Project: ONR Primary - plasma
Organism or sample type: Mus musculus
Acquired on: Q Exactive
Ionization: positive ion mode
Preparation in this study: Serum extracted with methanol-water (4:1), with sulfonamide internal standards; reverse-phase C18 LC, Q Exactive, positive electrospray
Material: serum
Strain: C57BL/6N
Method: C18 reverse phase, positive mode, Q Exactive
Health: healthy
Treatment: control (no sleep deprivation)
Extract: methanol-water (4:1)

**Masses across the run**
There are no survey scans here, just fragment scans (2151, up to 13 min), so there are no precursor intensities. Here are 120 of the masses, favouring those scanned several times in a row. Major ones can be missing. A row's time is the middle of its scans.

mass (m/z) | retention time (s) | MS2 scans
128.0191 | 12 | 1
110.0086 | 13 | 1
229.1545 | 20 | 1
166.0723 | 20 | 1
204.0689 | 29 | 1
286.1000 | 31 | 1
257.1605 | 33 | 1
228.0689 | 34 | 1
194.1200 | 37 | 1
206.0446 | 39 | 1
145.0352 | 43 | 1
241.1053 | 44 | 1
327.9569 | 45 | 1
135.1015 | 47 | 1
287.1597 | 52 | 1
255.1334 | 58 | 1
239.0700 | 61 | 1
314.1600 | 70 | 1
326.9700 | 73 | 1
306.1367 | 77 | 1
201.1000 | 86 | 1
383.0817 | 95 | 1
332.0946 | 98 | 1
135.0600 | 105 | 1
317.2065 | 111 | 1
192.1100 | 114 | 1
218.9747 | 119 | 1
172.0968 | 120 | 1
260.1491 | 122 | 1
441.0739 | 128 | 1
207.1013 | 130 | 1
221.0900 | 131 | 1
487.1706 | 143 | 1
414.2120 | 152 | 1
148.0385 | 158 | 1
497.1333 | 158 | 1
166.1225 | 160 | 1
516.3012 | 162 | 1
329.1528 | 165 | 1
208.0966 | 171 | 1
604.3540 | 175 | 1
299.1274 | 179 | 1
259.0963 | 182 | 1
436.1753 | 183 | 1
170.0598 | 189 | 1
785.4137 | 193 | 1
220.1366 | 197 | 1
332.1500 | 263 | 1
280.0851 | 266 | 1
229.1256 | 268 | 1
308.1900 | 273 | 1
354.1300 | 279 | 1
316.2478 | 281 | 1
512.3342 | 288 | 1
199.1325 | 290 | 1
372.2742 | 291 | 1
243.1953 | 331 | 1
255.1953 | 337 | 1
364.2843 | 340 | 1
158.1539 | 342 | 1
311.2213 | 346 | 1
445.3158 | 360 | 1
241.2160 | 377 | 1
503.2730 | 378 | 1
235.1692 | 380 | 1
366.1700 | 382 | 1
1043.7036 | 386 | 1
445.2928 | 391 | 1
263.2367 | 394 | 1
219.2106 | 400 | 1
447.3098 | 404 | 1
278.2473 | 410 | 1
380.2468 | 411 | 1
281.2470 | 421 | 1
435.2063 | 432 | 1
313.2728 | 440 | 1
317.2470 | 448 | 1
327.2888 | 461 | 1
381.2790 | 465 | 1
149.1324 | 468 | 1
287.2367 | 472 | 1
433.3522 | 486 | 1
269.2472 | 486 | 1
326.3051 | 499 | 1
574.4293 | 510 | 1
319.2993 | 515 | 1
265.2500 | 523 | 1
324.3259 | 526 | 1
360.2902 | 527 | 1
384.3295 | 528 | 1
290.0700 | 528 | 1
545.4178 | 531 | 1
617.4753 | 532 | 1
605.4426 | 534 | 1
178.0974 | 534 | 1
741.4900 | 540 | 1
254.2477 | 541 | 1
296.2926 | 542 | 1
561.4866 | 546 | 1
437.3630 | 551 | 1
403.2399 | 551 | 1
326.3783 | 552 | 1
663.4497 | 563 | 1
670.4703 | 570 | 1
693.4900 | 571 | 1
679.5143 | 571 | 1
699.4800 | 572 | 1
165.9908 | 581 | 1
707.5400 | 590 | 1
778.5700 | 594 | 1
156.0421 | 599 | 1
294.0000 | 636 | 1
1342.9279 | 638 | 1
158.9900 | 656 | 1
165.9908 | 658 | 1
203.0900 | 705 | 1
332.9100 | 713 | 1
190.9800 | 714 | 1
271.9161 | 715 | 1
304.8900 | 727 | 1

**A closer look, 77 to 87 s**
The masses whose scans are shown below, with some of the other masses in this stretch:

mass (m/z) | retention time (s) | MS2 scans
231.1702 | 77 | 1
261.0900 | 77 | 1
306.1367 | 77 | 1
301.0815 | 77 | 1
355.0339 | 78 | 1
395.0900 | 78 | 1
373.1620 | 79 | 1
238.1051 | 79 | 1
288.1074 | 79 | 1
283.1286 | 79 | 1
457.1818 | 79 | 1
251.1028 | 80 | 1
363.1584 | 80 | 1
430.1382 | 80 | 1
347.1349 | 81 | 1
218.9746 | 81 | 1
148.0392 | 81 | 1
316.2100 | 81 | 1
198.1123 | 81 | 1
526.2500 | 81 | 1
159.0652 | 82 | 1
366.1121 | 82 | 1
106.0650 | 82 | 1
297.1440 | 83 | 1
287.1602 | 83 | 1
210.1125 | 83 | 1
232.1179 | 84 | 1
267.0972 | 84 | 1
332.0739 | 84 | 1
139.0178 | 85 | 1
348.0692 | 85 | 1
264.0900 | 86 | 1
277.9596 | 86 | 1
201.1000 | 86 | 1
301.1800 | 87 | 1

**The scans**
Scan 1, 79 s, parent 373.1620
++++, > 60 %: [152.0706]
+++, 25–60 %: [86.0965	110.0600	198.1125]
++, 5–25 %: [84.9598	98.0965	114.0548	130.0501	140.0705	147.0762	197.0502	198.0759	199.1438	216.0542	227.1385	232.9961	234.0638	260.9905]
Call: By mass alone: 152.0706 C8H10NO2+, 147.0762 C5H11N2O3+, 140.0705 C7H10NO2+, 130.0501 C5H8NO3+, 114.0548 C5H8NO2+, 110.0600 C6H8NO+, 98.0965 C6H12N+, 86.0965 C5H12N+. Commonly read as 86.0965 (leucine or isoleucine immonium), though other structures fit.

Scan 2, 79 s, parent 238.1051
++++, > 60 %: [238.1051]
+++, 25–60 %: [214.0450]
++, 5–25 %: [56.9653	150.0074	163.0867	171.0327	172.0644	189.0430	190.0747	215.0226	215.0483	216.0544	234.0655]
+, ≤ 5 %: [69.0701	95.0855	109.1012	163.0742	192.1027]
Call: Ion formula probably C10H17NNaO4+. This ion alone may not settle the call.

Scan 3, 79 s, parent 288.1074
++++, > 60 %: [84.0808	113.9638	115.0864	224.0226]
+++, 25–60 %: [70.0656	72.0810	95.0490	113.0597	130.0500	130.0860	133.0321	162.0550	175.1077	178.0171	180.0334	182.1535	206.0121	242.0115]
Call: By mass alone: 130.0860 C6H12NO2+, 130.0500 C5H8NO3+, 115.0864 C5H11N2O+, 113.0597 C6H9O2+, 95.0490 C6H7O+, 84.0808 C5H10N+, 72.0810 C4H10N+, 70.0656 C4H8N+. Commonly read as 84.0808 (lysine or pipecolate immonium), 70.0656 (proline immonium), though other structures fit.

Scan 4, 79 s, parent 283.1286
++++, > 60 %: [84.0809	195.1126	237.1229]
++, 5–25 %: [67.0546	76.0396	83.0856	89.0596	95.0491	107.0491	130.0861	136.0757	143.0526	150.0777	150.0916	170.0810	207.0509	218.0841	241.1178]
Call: Likely formula C13H18N2O5 ([M+H]+, ion C13H19N2O5+). Confidence 0.82.
Fragment ions:
- 241.1178 C11H17N2O4+ (loss of C2H2O)
- 237.1229 C12H17N2O3+ (loss of CH2O2)
- 195.1126 C10H15N2O2+ (loss of C3H4O3)
- 170.0810 C8H12NO3+
- 150.0916 C9H12NO+
- 136.0757 C8H10NO+
- 130.0861 C6H12NO2+
- 107.0491 C7H7O+
- 95.0491 C6H7O+
- 89.0596 C4H9O2+
- 84.0809 C5H10N+
- 83.0856 C6H11+
- 76.0396 C2H6NO2+
- 67.0546 C5H7+

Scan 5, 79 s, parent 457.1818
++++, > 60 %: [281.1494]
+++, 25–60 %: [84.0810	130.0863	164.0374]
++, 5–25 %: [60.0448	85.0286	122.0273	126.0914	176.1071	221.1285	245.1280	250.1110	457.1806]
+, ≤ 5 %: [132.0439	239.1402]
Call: Losses from the precursor: C6H8O6 to 281.1494. By mass alone: 130.0863 C6H12NO2+, 126.0914 C7H12NO+, 85.0286 C4H5O2+, 84.0810 C5H10N+, 60.0448 C2H6NO+. Commonly read as 84.0810 (lysine or pipecolate immonium), though other structures fit.

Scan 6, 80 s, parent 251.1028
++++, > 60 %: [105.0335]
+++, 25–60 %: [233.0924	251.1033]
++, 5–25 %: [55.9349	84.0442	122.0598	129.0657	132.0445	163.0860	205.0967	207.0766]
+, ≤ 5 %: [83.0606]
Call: Tentatively 5-amino-2-benzamido-5-oxopentanoic acid, NC(=O)CCC(NC(=O)c1ccccc1)C(=O)O (C12H14N2O4, [M+H]+). Confidence 0.69.
Fragment ions:
- 251.1033 C12H15N2O4+ (precursor)
- 233.0924 C12H13N2O3+ (loss of H2O)
- 207.0766 C10H11N2O3+ (loss of C2H4O)
- 205.0967 C11H13N2O2+ (loss of CH2O2)
- 163.0860 C9H11N2O+ (loss of C3H4O3)
- 132.0445 C8H6NO+
- 129.0657 C5H9N2O2+
- 122.0598 C7H8NO+
- 105.0335 C7H5O+
- 84.0442 C4H6NO+
- 83.0606 C4H7N2+
Candidates for C12H14N2O4 [M+H]+, with the chance of each:
- 5-amino-2-benzamido-5-oxopentanoic acid, NC(=O)CCC(NC(=O)c1ccccc1)C(=O)O: 69%
- none of these: 31%

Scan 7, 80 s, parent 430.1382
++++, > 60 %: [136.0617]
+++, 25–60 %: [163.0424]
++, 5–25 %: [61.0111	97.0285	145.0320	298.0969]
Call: Likely formula C16H23N5O7S ([M+H]+, ion C16H24N5O7S+). Confidence 0.88. Class: 5'-deoxyribonucleosides.
Fragment ions:
- 298.0969 C11H16N5O3S+
- 163.0424 C6H11O3S+
- 145.0320 C6H9O2S+
- 136.0617 C5H6N5+
- 97.0285 C5H5O2+
- 61.0111 C2H5S+
Candidates for C16H23N5O7S [M+H]+, with the chance of each:
- CSCC1OC(n2cnc3c(NC4OC(CO)C(O)C4O)ncnc32)C(O)C1O (in silico): 20%
- none of these: 80%

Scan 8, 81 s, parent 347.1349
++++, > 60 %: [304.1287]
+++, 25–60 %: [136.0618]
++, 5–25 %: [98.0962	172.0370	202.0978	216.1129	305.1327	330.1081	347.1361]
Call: The ion is C16H19N4O5+. Confidence 0.99.
Fragment ions:
- 347.1361 C16H19N4O5+ (precursor)
- 330.1081 C16H16N3O5+ (loss of NH3)
- 304.1287 C15H18N3O4+ (loss of HNCO)
- 216.1129 C12H14N3O+
- 202.0978 C11H12N3O+
- 98.0962 C6H12N+

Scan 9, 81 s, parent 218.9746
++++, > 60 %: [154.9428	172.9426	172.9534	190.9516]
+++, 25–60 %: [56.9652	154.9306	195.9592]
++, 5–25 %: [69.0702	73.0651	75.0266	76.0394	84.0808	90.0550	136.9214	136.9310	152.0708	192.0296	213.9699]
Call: Likely inorganic or metal-containing ion. Confidence 0.80.

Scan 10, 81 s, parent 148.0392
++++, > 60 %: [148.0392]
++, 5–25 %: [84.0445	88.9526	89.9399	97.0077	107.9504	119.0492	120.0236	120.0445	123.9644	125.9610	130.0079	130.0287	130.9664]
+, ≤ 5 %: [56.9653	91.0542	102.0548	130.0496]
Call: Likely formula C8H5NO2 ([M+H]+, ion C8H6NO2+).

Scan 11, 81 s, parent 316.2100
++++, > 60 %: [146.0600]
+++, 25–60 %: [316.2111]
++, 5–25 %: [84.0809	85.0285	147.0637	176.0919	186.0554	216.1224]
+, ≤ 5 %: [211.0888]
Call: By mass alone: 85.0285 C4H5O2+, 84.0809 C5H10N+. Commonly read as 84.0809 (lysine or pipecolate immonium), though other structures fit.

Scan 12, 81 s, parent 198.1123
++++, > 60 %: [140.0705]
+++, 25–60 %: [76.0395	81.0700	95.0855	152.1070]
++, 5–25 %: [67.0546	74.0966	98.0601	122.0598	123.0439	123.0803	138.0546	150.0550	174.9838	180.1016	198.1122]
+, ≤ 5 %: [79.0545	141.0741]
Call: The ion is C10H16NO3+. Confidence 1.00. Class: Carboxylic acids and derivatives.
Fragment ions:
- 198.1122 C10H16NO3+ (precursor)
- 180.1016 C10H14NO2+ (loss of H2O)
- 152.1070 C9H14NO+ (loss of CH2O2)
- 150.0550 C8H8NO2+
- 140.0705 C7H10NO2+ (loss of C3H6O)
- 138.0546 C7H8NO2+ (loss of C3H8O)
- 123.0803 C8H11O+ (loss of C2H5NO2)
- 123.0439 C7H7O2+ (loss of C3H9NO)
- 122.0598 C7H8NO+ (loss of C3H8O2)
- 98.0601 C5H8NO+
- 95.0855 C7H11+
- 81.0700 C6H9+
- 79.0545 C6H7+
- 76.0395 C2H6NO2+
- 74.0966 C4H12N+
- 67.0546 C5H7+

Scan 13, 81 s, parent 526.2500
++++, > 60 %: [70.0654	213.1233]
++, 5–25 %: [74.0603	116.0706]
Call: Likely formula C23H35N5O9 ([M+H]+, ion C23H36N5O9+). Confidence 0.96.
Fragment ions:
- 213.1233 C10H17N2O3+
- 116.0706 C5H10NO2+
- 74.0603 C3H8NO+
- 70.0654 C4H8N+

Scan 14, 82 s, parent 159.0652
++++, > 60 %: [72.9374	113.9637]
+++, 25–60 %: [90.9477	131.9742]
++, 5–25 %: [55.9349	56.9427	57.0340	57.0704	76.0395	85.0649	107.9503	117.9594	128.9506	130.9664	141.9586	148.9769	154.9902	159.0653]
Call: Ion formula probably C7H11O4+. This spectrum alone may not be enough to confirm it. Some main peaks are unassigned, so the spectrum may be mixed.

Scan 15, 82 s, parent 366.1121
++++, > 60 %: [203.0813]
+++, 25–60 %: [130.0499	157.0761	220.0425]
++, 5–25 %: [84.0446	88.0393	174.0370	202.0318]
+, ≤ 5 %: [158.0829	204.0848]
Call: Ion formula probably C16H20N3O5S+. Confidence 0.66.
Fragment ions:
- 220.0425 C11H10NO2S+
- 203.0813 C11H11N2O2+
- 202.0318 C11H8NOS+
- 174.0370 C10H8NS+
- 157.0761 C10H9N2+
- 130.0499 C5H8NO3+
- 88.0393 C3H6NO2+
- 84.0446 C4H6NO+
Candidates for C16H19N3O5S [M+H]+, with the chance of each:
- CC(=O)NC(CSC(c1c[nH]c2ccccc12)C(N)C(=O)O)C(=O)O (in silico): 17%
- none of these: 83%

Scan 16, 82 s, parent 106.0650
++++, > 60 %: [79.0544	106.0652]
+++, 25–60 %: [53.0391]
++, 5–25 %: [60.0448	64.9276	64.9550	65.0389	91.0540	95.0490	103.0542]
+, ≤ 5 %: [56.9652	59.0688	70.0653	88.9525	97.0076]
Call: The ion is C7H8N+. Confidence 0.97.
Fragment ions:
- 106.0652 C7H8N+ (precursor)
- 79.0544 C6H7+ (loss of HCN)
- 65.0389 C5H5+ (loss of C2H3N)
- 53.0391 C4H5+ (loss of C3H3N)

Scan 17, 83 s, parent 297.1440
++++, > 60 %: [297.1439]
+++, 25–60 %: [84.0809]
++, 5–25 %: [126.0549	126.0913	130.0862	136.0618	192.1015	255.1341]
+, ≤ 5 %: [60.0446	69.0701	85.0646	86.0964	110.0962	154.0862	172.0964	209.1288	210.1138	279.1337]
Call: Likely formula C14H20N2O5 ([M+H]+, ion C14H21N2O5+). Confidence 0.82. Class: Carboxylic acids and derivatives. A better scan would help confirm this.
Fragment ions:
- 297.1439 C14H21N2O5+ (precursor)
- 279.1337 C14H19N2O4+ (loss of H2O)
- 255.1341 C12H19N2O4+ (loss of C2H2O)
- 209.1288 C11H17N2O2+ (loss of C3H4O3)
- 192.1015 C11H14NO2+
- 172.0964 C8H14NO3+
- 154.0862 C8H12NO2+
- 130.0862 C6H12NO2+
- 126.0913 C7H12NO+
- 126.0549 C6H8NO2+
- 110.0962 C7H12N+
- 86.0964 C5H12N+
- 85.0646 C5H9O+
- 84.0809 C5H10N+
- 69.0701 C5H9+
- 60.0446 C2H6NO+
Candidates for C14H20N2O5 [M+H]+, with the chance of each:
- CC(=O)NC(CCCCn1cc(O)c(=O)cc1C)C(=O)O (in silico): 9%
- CC(=O)NC(CCCCn1ccc(=O)c(O)c1C)C(=O)O (in silico): 6%
- none of these: 85%

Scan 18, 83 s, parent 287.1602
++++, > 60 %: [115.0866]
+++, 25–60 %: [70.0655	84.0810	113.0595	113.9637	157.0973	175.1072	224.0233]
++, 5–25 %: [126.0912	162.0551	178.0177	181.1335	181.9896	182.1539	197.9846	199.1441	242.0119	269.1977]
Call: Likely formula C13H22N2O5 ([M+H]+, ion C13H23N2O5+). Confidence 0.94. Class: Carboxylic acids and derivatives.
Fragment ions:
- 199.1441 C10H19N2O2+ (loss of C3H4O3)
- 182.1539 C11H20NO+
- 181.1335 C10H17N2O+
- 175.1072 C7H15N2O3+
- 157.0973 C7H13N2O2+
- 126.0912 C7H12NO+
- 115.0866 C5H11N2O+
- 113.0595 C6H9O2+
- 84.0810 C5H10N+
- 70.0655 C4H8N+
Candidates for C13H22N2O5 [M+H]+, with the chance of each:
- CC(=O)NC(CCCNC(=O)C=C(C)CCO)C(=O)O (in silico): 14%
- none of these: 86%

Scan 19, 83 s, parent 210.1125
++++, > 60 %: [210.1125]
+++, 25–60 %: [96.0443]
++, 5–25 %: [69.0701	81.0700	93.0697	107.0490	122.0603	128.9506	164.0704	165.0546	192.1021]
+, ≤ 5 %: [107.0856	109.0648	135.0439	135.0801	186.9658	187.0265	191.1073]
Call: The ion is C11H16NO3+. Confidence 0.98.
Fragment ions:
- 210.1125 C11H16NO3+ (precursor)
- 192.1021 C11H14NO2+ (loss of H2O)
- 165.0546 C9H9O3+ (loss of C2H7N)
- 164.0704 C9H10NO2+ (loss of C2H6O)
- 135.0801 C9H11O+ (loss of C2H5NO2)
- 135.0439 C8H7O2+ (loss of C3H9NO)
- 122.0603 C7H8NO+ (loss of C4H8O2)
- 109.0648 C7H9O+
- 107.0856 C8H11+
- 107.0490 C7H7O+
- 96.0443 C5H6NO+
- 93.0697 C7H9+
- 81.0700 C6H9+
- 69.0701 C5H9+
Candidates for C11H15NO3 [M+H]+, with the chance of each:
- CN1C(=O)C2(C)C3CCC(O3)C2(C)C1=O: 6%
- 4-methyl-2-(2-oxo-1-pyridinyl)pentanoic acid, CC(C)CC(C(=O)O)n1ccccc1=O: 4%
- none of these: 90%

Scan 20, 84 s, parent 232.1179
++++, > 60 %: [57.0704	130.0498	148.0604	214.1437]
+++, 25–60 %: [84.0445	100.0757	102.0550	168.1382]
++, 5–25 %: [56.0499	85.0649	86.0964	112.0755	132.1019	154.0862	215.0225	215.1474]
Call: Ion formula probably C10H18NO5+. This spectrum alone may not be enough to confirm it. Confidence 0.78.
Fragment ions:
- 154.0862 C8H12NO2+ (loss of C2H6O3)
- 148.0604 C5H10NO4+ (loss of C5H8O)
- 132.1019 C6H14NO2+
- 130.0498 C5H8NO3+
- 112.0755 C6H10NO+
- 102.0550 C4H8NO2+
- 100.0757 C5H10NO+
- 86.0964 C5H12N+
- 85.0649 C5H9O+
- 84.0445 C4H6NO+
- 57.0704 C4H9+
- 56.0499 C3H6N+
Candidates for C10H17NO5 [M+H]+, with the chance of each:
- CC(C)CC(=O)NC(CCC(=O)O)C(=O)O: 23%
- none of these: 77%

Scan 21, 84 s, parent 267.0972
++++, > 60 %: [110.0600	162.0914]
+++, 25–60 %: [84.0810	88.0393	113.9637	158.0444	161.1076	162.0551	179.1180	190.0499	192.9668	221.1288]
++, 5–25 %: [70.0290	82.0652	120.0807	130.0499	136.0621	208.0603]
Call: Likely 2-acetamido-4-(2-amino-3-hydroxyphenyl)-4-oxobutanoic acid, CC(=O)NC(CC(=O)c1cccc(O)c1N)C(=O)O (C12H14N2O5, [M+H]+). Confidence 0.75. Class: Carboxylic acids and derivatives.
Fragment ions:
- 208.0603 C10H10NO4+ (piece *C(CC(=O)c1cccc(O)c1N)C(=O)O)
- 190.0499 C10H8NO3+ (loss of C2H7NO2)
- 179.1180 C10H15N2O+ (loss of C2O4)
- 162.0914 C10H12NO+
- 162.0551 C9H8NO2+
- 161.1076 C10H13N2+
- 158.0444 C6H8NO4+ (piece *C(=O)CC(NC(C)=O)C(=O)O)
- 136.0621 C7H8N2O+•
- 130.0499 C5H8NO3+ (piece *CC(NC(C)=O)C(=O)O)
- 120.0807 C8H10N+
- 110.0600 C6H8NO+ (piece *c1cccc(O)c1N)
- 88.0393 C3H6NO2+
- 84.0810 C5H10N+
- 82.0652 C5H8N+
- 70.0290 C3H4NO+
Candidates for C12H14N2O5 [M+H]+, with the chance of each:
- 2-acetamido-4-(2-amino-3-hydroxyphenyl)-4-oxobutanoic acid, CC(=O)NC(CC(=O)c1cccc(O)c1N)C(=O)O: 75%
- CC(=O)NC(CC(=O)O)C(=O)Nc1ccccc1O (in silico): 3%
- none of these: 22%

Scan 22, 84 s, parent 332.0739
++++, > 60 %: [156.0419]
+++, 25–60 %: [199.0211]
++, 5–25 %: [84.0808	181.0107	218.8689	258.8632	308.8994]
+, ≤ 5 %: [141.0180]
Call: [M+Na]+ of C14H15NO7; a weak lead is Indoxyl-beta-glucuronide, O=C(O)C1OC(Oc2c[nH]c3ccccc23)C(O)C(O)C1O or something close to it. Confidence 0.56.
Fragment ions:
- 199.0211 C6H8NaO6+
- 181.0107 C6H6NaO5+
- 156.0419 C8H7NNaO+
- 141.0180 C6H5O4+
- 84.0808 C5H10N+
Candidates for C14H15NO7 [M+Na]+, with the chance of each:
- Indoxyl-beta-glucuronide, O=C(O)C1OC(Oc2c[nH]c3ccccc23)C(O)C(O)C1O: 25%
- O=C(OC1=CN=C2C=CC=CC12)C1OC(O)(CO)C(O)C1O: 12%
- none of these: 63%

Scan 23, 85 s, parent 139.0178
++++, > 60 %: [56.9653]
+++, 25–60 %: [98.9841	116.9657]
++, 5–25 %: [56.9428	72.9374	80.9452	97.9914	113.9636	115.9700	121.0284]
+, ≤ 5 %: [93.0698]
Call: Likely inorganic or metal-containing ion. Confidence 0.80.

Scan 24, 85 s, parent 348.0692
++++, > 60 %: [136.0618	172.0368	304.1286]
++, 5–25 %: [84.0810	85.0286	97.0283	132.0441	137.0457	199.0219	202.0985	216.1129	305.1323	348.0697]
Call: Ion formula probably C10H15N5O7P+. Confidence 0.55.
Fragment ions:
- 348.0697 C10H15N5O7P+ (precursor)
- 172.0368 C3H11NO5P+
- 137.0457 C5H5N4O+
- 136.0618 C5H6N5+
- 97.0283 C5H5O2+
- 85.0286 C4H5O2+
- 84.0810 C5H10N+
Candidates for C10H14N5O7P [M+H]+, with the chance of each:
- 3'-AMP, Nc1ncnc2c1ncn2C1OC(CO)C(OP(=O)(O)O)C1O: 15%
- adenosine 5'-monophosphate, Nc1ncnc2c1ncn2C1OC(COP(=O)(O)O)C(O)C1O: 7%
- 2'-Adenylic acid, Nc1ncnc2c1ncn2C1OC(CO)C(O)C1OP(=O)(O)O: 5%
- none of these: 73%

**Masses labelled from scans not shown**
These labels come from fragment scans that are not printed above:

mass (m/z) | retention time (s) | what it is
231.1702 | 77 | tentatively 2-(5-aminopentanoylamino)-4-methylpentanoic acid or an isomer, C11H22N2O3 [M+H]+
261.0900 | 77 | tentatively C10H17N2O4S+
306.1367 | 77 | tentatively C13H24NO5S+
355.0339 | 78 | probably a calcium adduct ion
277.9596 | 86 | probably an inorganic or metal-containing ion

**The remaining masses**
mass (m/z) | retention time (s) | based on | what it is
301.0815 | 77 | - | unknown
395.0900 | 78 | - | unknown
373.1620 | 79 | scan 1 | unknown
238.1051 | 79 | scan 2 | tentatively C10H17NNaO4+
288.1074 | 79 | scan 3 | unknown
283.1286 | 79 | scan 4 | probably C13H18N2O5 [M+H]+
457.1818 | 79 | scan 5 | unknown
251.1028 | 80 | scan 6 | tentatively 5-amino-2-benzamido-5-oxopentanoic acid, C12H14N2O4 [M+H]+
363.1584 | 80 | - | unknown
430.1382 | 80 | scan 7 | probably C16H23N5O7S [M+H]+
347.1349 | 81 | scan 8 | C16H19N4O5+
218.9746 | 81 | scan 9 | probably an inorganic or metal-containing ion
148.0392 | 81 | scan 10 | probably C8H5NO2 [M+H]+
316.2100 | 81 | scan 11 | unknown
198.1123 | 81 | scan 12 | C10H16NO3+
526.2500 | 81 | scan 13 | probably C23H35N5O9 [M+H]+
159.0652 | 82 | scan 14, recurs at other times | tentatively C7H11O4+ (the spectrum may be mixed) (perhaps background, or a peak's tail)
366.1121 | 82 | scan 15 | tentatively C16H20N3O5S+
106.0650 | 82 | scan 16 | C7H8N+
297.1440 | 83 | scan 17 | probably C14H20N2O5 [M+H]+
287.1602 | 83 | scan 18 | probably C13H22N2O5 [M+H]+
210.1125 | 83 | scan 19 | C11H16NO3+
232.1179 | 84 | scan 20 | tentatively C10H18NO5+
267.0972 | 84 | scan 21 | likely 2-acetamido-4-(2-amino-3-hydroxyphenyl)-4-oxobutanoic acid, C12H14N2O5 [M+H]+
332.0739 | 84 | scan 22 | tentatively Indoxyl-beta-glucuronide or an isomer, C14H15NO7 [M+Na]+
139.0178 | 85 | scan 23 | probably an inorganic or metal-containing ion
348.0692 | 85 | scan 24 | tentatively C10H15N5O7P+
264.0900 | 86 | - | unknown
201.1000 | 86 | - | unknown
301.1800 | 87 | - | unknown